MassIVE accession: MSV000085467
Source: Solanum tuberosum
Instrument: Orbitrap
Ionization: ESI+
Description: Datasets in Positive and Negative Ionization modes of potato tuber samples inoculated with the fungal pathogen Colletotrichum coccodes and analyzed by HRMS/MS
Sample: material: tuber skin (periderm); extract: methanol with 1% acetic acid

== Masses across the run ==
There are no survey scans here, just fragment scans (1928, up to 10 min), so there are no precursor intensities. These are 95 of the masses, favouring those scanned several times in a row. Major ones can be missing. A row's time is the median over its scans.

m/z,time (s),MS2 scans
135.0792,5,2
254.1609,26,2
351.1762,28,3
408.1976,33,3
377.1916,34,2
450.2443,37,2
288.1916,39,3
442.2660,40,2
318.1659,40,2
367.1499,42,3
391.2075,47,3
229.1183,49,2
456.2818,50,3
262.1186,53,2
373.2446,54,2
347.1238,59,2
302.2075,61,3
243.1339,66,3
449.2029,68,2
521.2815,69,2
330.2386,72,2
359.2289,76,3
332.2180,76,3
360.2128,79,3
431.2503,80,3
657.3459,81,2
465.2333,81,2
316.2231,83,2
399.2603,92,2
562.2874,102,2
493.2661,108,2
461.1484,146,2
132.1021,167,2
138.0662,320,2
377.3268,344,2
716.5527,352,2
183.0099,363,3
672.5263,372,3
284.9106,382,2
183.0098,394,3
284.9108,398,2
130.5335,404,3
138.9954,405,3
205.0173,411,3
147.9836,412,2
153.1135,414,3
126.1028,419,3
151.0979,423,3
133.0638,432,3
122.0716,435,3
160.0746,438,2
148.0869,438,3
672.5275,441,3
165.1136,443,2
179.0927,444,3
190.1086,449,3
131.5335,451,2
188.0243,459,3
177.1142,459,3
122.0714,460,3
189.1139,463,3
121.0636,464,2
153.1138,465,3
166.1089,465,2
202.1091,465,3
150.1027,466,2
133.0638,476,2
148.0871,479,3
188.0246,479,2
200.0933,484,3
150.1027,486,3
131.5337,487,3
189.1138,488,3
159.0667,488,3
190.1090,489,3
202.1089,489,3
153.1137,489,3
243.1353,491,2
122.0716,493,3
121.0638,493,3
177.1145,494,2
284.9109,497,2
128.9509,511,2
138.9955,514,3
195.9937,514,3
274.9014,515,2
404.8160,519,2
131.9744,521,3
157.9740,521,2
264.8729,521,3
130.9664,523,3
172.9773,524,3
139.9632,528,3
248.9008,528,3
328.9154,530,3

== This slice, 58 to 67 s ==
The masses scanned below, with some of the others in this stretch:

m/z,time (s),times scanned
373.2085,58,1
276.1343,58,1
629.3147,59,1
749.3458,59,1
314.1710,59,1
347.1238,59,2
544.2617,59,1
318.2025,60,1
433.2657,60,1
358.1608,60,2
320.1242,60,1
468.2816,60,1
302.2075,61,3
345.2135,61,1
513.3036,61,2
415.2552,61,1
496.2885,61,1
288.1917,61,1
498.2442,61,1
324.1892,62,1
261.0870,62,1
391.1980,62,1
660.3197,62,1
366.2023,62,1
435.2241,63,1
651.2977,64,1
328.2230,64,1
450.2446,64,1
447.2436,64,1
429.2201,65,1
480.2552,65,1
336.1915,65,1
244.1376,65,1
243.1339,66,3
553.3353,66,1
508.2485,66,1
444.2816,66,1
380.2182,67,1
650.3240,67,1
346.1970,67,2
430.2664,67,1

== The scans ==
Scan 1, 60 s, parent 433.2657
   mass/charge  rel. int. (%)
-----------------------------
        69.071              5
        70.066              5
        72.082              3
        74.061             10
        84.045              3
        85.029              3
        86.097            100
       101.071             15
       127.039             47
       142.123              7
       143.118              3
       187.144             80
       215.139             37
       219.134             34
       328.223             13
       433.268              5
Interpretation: Likely formula C19H36N4O7 ([M+H]+, ion C19H37N4O7+). Class: Polypeptides.
Assigned peaks:
m/z 69.071 C5H9+
m/z 70.066 C4H8N+
m/z 74.061 C3H8NO+
m/z 86.097 C5H12N+
m/z 101.071 C4H9N2O+
m/z 127.039 C6H7O3+
m/z 142.123 C8H16NO+
m/z 187.144 C9H19N2O2+
m/z 215.139 C10H19N2O3+
m/z 219.134 C9H19N2O4+
m/z 328.223 C16H30N3O4+
m/z 433.268 C19H37N4O7+ precursor

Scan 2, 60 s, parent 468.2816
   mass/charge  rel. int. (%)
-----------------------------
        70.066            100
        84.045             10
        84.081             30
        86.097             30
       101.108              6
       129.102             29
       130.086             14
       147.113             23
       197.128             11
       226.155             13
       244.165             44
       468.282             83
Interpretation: Ion formula C22H38N5O6+; adduct and structure open. Class: Polypeptides.
Assigned peaks:
m/z 70.066 C4H8N+
m/z 84.045 C4H6NO+
m/z 84.081 C5H10N+
m/z 86.097 C5H12N+
m/z 101.108 C5H13N2+
m/z 129.102 C6H13N2O+
m/z 130.086 C6H12NO2+
m/z 147.113 C6H15N2O2+
m/z 197.128 C10H17N2O2+
m/z 226.155 C11H20N3O2+
m/z 244.165 C11H22N3O3+
m/z 468.282 C22H38N5O6+ precursor

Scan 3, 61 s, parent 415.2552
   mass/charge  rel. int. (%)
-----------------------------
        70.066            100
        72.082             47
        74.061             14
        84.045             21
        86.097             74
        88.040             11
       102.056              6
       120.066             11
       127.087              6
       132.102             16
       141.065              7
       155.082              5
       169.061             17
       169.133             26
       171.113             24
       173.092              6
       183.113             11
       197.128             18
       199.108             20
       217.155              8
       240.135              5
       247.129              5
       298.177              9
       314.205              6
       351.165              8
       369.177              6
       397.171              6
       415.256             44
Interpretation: Likely formula C19H34N4O6 ([M+H]+, ion C19H35N4O6+).
Assigned peaks:
m/z 70.066 C4H8N+
m/z 72.082 C4H10N+
m/z 74.061 C3H8NO+
m/z 84.045 C4H6NO+
m/z 86.097 C5H12N+
m/z 88.040 C3H6NO2+
m/z 102.056 C4H8NO2+
m/z 120.066 C4H10NO3+
m/z 127.087 C6H11N2O+
m/z 132.102 C6H14NO2+
m/z 141.065 C6H9N2O2+
m/z 155.082 C7H11N2O2+
m/z 169.061 C7H9N2O3+
m/z 169.133 C9H17N2O+
m/z 171.113 C8H15N2O2+
m/z 173.092 C7H13N2O3+
m/z 183.113 C9H15N2O2+
m/z 197.128 C10H17N2O2+
m/z 199.108 C9H15N2O3+
m/z 217.155 C10H21N2O3+
m/z 240.135 C11H18N3O3+
m/z 247.129 C10H19N2O5+
m/z 298.177 C14H24N3O4+
m/z 415.256 C19H35N4O6+ precursor

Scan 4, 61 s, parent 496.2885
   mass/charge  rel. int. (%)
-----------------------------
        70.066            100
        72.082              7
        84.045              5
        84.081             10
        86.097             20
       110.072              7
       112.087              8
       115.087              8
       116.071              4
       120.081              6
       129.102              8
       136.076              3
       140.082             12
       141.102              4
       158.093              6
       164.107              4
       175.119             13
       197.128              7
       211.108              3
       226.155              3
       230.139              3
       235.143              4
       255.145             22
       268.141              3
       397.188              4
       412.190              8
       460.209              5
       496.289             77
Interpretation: Ion formula probably C22H38N7O6+.
Assigned peaks:
m/z 70.066 C4H8N+
m/z 72.082 C4H10N+
m/z 84.045 C4H6NO+
m/z 84.081 C5H10N+
m/z 86.097 C5H12N+
m/z 110.072 C5H8N3+
m/z 112.087 C5H10N3+
m/z 115.087 C5H11N2O+
m/z 116.071 C5H10NO2+
m/z 120.081 C8H10N+
m/z 129.102 C6H13N2O+
m/z 140.082 C6H10N3O+
m/z 158.093 C6H12N3O2+
m/z 175.119 C6H15N4O2+
m/z 197.128 C10H17N2O2+
m/z 255.145 C11H19N4O3+
m/z 496.289 C22H38N7O6+ precursor

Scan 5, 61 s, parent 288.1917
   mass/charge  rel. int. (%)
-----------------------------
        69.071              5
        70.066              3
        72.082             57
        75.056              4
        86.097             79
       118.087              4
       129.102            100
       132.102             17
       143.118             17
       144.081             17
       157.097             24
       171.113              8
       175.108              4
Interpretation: Likely formula C13H25N3O4 ([M+H]+, ion C13H26N3O4+). Class: Carboxylic acids and derivatives.
Possible structures for C13H25N3O4 [M+H]+ (probability):
Gly-Val-Leu, CC(C)CC(NC(=O)C(NC(=O)CN)C(C)C)C(=O)O: 32%
Gly-Val-Ile, CCC(C)C(NC(=O)C(NC(=O)CN)C(C)C)C(=O)O: 7%
something else: 61%
Assigned peaks:
m/z 69.071 C5H9+
m/z 72.082 C4H10N+
m/z 86.097 C5H12N+
m/z 129.102 C6H13N2O+
m/z 132.102 C6H14NO2+
m/z 143.118 C7H15N2O+
m/z 144.081 C10H10N+
m/z 157.097 C7H13N2O2+
m/z 171.113 C8H15N2O2+

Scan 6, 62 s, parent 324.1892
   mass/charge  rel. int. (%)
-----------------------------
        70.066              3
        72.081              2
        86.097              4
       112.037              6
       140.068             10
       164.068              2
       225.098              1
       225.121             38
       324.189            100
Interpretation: Likely formula C14H27N3O4 ([M+Na]+, ion C14H27N3NaO4+).
Possible structures for C14H27N3O4 [M+Na]+ (probability):
Leu-Ala-Val, CC(C)CC(N)C(=O)NC(C)C(=O)NC(C(=O)O)C(C)C: 8%
Ile-Ala-Val, CCC(C)C(N)C(=O)NC(C)C(=O)NC(C(=O)O)C(C)C: 7%
Ala-Leu-Val, CC(C)CC(NC(=O)C(C)N)C(=O)NC(C(=O)O)C(C)C: 6%
Ala-Ile-Val, CCC(C)C(NC(=O)C(C)N)C(=O)NC(C(=O)O)C(C)C: 5%
something else: 74%
Assigned peaks:
m/z 70.066 C4H8N+
m/z 72.081 C4H10N+
m/z 86.097 C5H12N+
m/z 112.037 C3H7NNaO2+
m/z 140.068 C5H11NNaO2+
m/z 164.068 C7H11NNaO2+
m/z 225.121 C9H18N2NaO3+ loss of C5H9NO
m/z 324.189 C14H27N3NaO4+ precursor

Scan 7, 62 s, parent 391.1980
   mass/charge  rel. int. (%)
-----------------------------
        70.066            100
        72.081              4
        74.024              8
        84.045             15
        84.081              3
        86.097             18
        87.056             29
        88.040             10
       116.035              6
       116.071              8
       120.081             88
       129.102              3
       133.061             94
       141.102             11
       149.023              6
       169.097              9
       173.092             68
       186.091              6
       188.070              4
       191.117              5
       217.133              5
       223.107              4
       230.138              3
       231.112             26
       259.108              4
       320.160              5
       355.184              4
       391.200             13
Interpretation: Likely formula C19H26N4O5 ([M+H]+, ion C19H27N4O5+).
Assigned peaks:
m/z 70.066 C4H8N+
m/z 74.024 C2H4NO2+
m/z 84.045 C4H6NO+
m/z 86.097 C5H12N+
m/z 87.056 C3H7N2O+
m/z 88.040 C3H6NO2+
m/z 116.035 C4H6NO3+
m/z 116.071 C5H10NO2+
m/z 120.081 C8H10N+
m/z 133.061 C4H9N2O3+
m/z 141.102 C7H13N2O+
m/z 149.023 C8H5O3+
m/z 169.097 C8H13N2O2+
m/z 173.092 C7H13N2O3+
m/z 186.091 C12H12NO+
m/z 191.117 C11H15N2O+
m/z 217.133 C13H17N2O+
m/z 223.107 C11H15N2O3+
m/z 231.112 C13H15N2O2+
m/z 391.200 C19H27N4O5+ precursor

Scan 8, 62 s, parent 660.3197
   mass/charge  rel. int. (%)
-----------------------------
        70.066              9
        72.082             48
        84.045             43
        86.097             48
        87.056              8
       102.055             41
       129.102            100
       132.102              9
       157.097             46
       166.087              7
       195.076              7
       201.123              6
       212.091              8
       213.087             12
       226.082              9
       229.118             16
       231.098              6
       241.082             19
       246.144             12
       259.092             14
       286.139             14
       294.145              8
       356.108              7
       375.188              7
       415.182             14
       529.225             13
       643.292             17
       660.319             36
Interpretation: Likely formula C27H45N7O12 ([M+H]+, ion C27H46N7O12+). Class: Carboxylic acids and derivatives.
Assigned peaks:
m/z 70.066 C4H8N+
m/z 72.082 C4H10N+
m/z 84.045 C4H6NO+
m/z 86.097 C5H12N+
m/z 87.056 C3H7N2O+
m/z 102.055 C4H8NO2+
m/z 129.102 C6H13N2O+
m/z 132.102 C6H14NO2+
m/z 157.097 C7H13N2O2+
m/z 166.087 C9H12NO2+
m/z 195.076 C9H11N2O3+
m/z 201.123 C9H17N2O3+
m/z 212.091 C10H14NO4+
m/z 213.087 C9H13N2O4+
m/z 226.082 C9H12N3O4+
m/z 229.118 C8H15N5O3+•
m/z 231.098 C9H15N2O5+
m/z 241.082 C10H13N2O5+
m/z 259.092 C10H15N2O6+
m/z 286.139 C10H18N6O4+•
m/z 294.145 C14H20N3O4+
m/z 529.225 C21H33N6O10+
m/z 643.292 C27H43N6O12+ loss of NH3
m/z 660.319 C27H46N7O12+ precursor

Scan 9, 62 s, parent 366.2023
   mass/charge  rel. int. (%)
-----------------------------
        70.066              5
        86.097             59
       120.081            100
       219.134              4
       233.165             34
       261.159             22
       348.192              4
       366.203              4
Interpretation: Ion formula C18H28N3O5+; adduct and structure open. Class: Polypeptides.
Assigned peaks:
m/z 70.066 C4H8N+
m/z 86.097 C5H12N+
m/z 120.081 C8H10N+
m/z 233.165 C14H21N2O+
m/z 261.159 C15H21N2O2+
m/z 366.203 C18H28N3O5+ precursor

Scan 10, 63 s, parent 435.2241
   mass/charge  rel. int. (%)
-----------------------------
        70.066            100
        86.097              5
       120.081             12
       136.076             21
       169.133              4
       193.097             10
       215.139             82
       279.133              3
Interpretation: Likely formula C21H30N4O6 ([M+H]+, ion C21H31N4O6+). Class: Polypeptides.
Possible structures for C21H30N4O6 [M+H]+ (probability):
CC(C)C(NC(=O)C1CCCN1C(=O)C(Cc1ccc(O)cc1)NC(=O)CN)C(=O)O (in silico): 21%
something else: 79%
Assigned peaks:
m/z 70.066 C4H8N+
m/z 86.097 C5H12N+
m/z 120.081 C8H10N+
m/z 136.076 C8H10NO+
m/z 193.097 C10H13N2O2+
m/z 215.139 C10H19N2O3+

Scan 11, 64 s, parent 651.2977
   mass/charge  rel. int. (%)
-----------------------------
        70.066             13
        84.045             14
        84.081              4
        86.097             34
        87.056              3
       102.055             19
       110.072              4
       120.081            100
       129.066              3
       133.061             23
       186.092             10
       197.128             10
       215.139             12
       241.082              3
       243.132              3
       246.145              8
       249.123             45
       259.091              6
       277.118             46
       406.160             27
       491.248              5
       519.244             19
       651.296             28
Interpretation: Likely formula C29H42N6O11 ([M+H]+, ion C29H43N6O11+). Class: Carboxylic acids and derivatives.
Assigned peaks:
m/z 70.066 C4H8N+
m/z 84.045 C4H6NO+
m/z 84.081 C5H10N+
m/z 86.097 C5H12N+
m/z 102.055 C4H8NO2+
m/z 120.081 C8H10N+
m/z 133.061 C4H9N2O3+
m/z 186.092 C12H12NO+
m/z 197.128 C10H17N2O2+
m/z 215.139 C10H19N2O3+
m/z 246.145 C10H20N3O4+
m/z 249.123 C13H17N2O3+
m/z 277.118 C14H17N2O4+
m/z 406.160 C19H24N3O7+
m/z 491.248 C19H35N6O9+
m/z 519.244 C25H35N4O8+
m/z 651.296 C29H43N6O11+ precursor

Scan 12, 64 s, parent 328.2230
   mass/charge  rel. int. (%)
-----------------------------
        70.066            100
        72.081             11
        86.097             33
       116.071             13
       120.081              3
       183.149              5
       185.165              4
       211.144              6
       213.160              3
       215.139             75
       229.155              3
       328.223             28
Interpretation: Likely formula C16H29N3O4 ([M+H]+, ion C16H30N3O4+).
Possible structures for C16H29N3O4 [M+H]+ (probability):
Ile-Pro-Val, CCC(C)C(N)C(=O)N1CCCC1C(=O)NC(C(=O)O)C(C)C: 28%
Leu-Pro-Val, CC(C)CC(N)C(=O)N1CCCC1C(=O)NC(C(=O)O)C(C)C: 10%
CCC(C)C(NC(=O)C1CCCN1C(=O)C(N)C(C)C)C(=O)O: 3%
something else: 59%
Assigned peaks:
m/z 70.066 C4H8N+
m/z 72.081 C4H10N+
m/z 86.097 C5H12N+
m/z 116.071 C5H10NO2+
m/z 183.149 C10H19N2O+
m/z 185.165 C10H21N2O+
m/z 211.144 C11H19N2O2+
m/z 215.139 C10H19N2O3+
m/z 328.223 C16H30N3O4+ precursor

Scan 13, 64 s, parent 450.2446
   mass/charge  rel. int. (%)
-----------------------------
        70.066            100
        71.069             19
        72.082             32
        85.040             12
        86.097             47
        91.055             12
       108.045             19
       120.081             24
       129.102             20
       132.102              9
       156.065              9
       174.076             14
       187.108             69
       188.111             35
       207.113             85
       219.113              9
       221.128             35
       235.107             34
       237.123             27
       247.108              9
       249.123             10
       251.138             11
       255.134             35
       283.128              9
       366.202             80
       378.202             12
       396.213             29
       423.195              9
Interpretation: Precursor loses 3 H2O to 396.213. By mass alone: 156.065 C7H10NO3+, 132.102 C6H14NO2+, 129.102 C6H13N2O+, 120.081 C8H10N+, 108.045 C6H6NO+, 91.055 C7H7+, 86.097 C5H12N+, 85.040 C3H5N2O+. Often a marker: 120.081 (phenylalanine immonium), 86.097 (leucine or isoleucine immonium); isomers are possible. Formula: undetermined. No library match.

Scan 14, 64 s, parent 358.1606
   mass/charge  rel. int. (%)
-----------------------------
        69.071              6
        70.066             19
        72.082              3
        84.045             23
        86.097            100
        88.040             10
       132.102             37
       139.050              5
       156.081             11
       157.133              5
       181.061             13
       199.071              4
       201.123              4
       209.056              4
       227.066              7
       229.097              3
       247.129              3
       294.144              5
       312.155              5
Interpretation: Likely formula C15H23N3O7 ([M+H]+, ion C15H24N3O7+).
Possible structures for C15H23N3O7 [M+H]+ (probability):
CCC(C)C(NC(=O)C(CC(=O)O)NC(=O)C1CCC(=O)N1)C(=O)O (in silico): 14%
something else: 86%
Assigned peaks:
m/z 69.071 C5H9+
m/z 70.066 C4H8N+
m/z 84.045 C4H6NO+
m/z 86.097 C5H12N+
m/z 88.040 C3H6NO2+
m/z 132.102 C6H14NO2+
m/z 139.050 C6H7N2O2+
m/z 156.081 C11H10N+
m/z 157.133 C8H17N2O+
m/z 181.061 C8H9N2O3+
m/z 227.066 C9H11N2O5+
m/z 312.155 C14H22N3O5+ loss of CH2O2

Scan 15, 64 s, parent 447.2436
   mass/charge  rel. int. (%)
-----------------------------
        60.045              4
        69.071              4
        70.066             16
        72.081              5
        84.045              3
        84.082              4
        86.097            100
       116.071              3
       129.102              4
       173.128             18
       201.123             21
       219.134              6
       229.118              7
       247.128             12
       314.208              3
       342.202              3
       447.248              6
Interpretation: Likely formula C19H34N4O8 ([M+H]+, ion C19H35N4O8+).
Assigned peaks:
m/z 70.066 C4H8N+
m/z 72.081 C4H10N+
m/z 86.097 C5H12N+
m/z 173.128 C8H17N2O2+
m/z 201.123 C9H17N2O3+
m/z 219.134 C9H19N2O4+
m/z 229.118 C10H17N2O4+
m/z 247.128 C10H19N2O5+
m/z 447.248 C19H35N4O8+ precursor

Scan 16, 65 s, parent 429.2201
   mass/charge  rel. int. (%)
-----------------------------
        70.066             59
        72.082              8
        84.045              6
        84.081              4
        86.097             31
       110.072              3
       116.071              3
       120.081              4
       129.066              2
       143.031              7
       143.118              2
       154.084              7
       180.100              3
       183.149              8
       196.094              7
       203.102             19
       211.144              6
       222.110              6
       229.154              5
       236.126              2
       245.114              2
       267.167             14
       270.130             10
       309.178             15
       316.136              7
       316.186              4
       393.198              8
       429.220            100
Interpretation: Precursor loses C6H10O5 to 267.167. By mass alone: 120.081 C8H10N+, 110.072 C5H8N3+, 86.097 C5H12N+, 84.081 C5H10N+, 84.045 C4H6NO+. Often a marker: 86.097 (leucine or isoleucine immonium); isomers are possible. Formula: undetermined. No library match.

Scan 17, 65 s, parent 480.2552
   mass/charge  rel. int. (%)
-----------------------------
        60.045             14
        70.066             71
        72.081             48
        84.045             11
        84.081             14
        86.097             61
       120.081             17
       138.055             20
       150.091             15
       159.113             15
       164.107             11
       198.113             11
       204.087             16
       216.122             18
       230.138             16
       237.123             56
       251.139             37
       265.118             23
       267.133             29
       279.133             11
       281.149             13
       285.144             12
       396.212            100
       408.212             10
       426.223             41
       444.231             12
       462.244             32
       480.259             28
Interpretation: Precursor loses 3 H2O to 426.223. By mass alone: 164.107 C10H14NO+, 159.113 C7H15N2O2+, 150.091 C9H12NO+, 138.055 C7H8NO2+, 120.081 C8H10N+, 86.097 C5H12N+, 84.081 C5H10N+, 84.045 C4H6NO+. Often a marker: 120.081 (phenylalanine immonium), 86.097 (leucine or isoleucine immonium); isomers are possible. Formula: undetermined. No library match.

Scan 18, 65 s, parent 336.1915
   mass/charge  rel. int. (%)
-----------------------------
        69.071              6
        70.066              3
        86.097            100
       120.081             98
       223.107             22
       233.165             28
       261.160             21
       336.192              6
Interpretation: [M+H]+ of C17H25N3O4; a weak lead is Leu-Phe-Gly, CC(C)CC(N)C(=O)NC(Cc1ccccc1)C(=O)NCC(=O)O or something close to it. Class: Polypeptides.
Possible structures for C17H25N3O4 [M+H]+ (probability):
Leu-Phe-Gly, CC(C)CC(N)C(=O)NC(Cc1ccccc1)C(=O)NCC(=O)O: 38%
Ile-Phe-Gly, CCC(C)C(N)C(=O)NC(Cc1ccccc1)C(=O)NCC(=O)O: 7%
something else: 55%
Assigned peaks:
m/z 69.071 C5H9+
m/z 86.097 C5H12N+
m/z 120.081 C8H10N+
m/z 223.107 C11H15N2O3+
m/z 233.165 C14H21N2O+
m/z 261.160 C15H21N2O2+ loss of C2H5NO2
m/z 336.192 C17H26N3O4+ precursor

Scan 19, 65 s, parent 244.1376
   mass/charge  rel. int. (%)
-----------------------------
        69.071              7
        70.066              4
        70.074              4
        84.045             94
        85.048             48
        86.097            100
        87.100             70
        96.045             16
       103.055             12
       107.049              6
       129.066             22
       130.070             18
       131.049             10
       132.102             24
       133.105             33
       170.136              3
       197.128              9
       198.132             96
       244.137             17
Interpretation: Likely formula C11H18N2O4 ([M+H]+, ion C11H19N2O4+). The selected precursor is its M+1 isotope peak.

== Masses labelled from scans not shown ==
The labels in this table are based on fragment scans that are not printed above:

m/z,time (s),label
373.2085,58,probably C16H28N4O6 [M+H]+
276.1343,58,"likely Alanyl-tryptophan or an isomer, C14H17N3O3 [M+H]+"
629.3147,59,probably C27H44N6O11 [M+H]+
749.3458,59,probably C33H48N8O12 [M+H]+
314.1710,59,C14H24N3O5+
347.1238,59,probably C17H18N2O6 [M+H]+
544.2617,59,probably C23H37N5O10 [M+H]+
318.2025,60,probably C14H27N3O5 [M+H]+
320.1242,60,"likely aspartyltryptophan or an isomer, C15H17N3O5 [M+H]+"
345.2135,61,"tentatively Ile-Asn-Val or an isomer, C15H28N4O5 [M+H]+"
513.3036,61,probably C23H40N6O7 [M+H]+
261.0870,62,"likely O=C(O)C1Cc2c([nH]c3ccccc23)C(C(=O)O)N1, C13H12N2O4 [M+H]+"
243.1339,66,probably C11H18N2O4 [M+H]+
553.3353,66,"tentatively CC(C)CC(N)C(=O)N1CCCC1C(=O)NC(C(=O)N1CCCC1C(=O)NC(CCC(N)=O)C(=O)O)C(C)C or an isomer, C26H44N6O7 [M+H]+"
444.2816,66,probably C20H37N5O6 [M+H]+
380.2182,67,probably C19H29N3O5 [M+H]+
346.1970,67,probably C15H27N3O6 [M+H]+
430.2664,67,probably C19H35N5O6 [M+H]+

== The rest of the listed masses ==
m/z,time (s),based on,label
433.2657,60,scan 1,probably C19H36N4O7 [M+H]+
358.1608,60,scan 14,probably C15H23N3O7 [M+H]+
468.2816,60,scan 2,C22H38N5O6+
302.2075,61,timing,probably [M+H]+ of the molecule that gives 324.1892 (C14H27N3O4)
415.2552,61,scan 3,probably C19H34N4O6 [M+H]+
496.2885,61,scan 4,tentatively C22H38N7O6+
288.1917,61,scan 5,probably C13H25N3O4 [M+H]+
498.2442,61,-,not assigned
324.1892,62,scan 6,probably C14H27N3O4 [M+Na]+
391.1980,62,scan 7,probably C19H26N4O5 [M+H]+
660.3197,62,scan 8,probably C27H45N7O12 [M+H]+
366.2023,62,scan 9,C18H28N3O5+
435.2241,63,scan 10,probably C21H30N4O6 [M+H]+
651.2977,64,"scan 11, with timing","probably C29H42N6O11 [M+H]+, though it may just be [M+Na]+ of the molecule that gives 629.3147 (C27H44N6O11)"
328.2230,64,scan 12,probably C16H29N3O4 [M+H]+
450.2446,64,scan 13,not assigned
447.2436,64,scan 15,probably C19H34N4O8 [M+H]+
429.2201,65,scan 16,not assigned
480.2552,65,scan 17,not assigned
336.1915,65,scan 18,"tentatively Leu-Phe-Gly or an isomer, C17H25N3O4 [M+H]+"
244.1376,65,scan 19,perhaps an isotope peak of C11H19N2O4+
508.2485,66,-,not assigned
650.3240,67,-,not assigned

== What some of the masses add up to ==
- At 62 s, 2 masses probably come from one molecule, C14H27N3O4: 324.1892 [M+Na]+ and 302.2075 [M+H]+.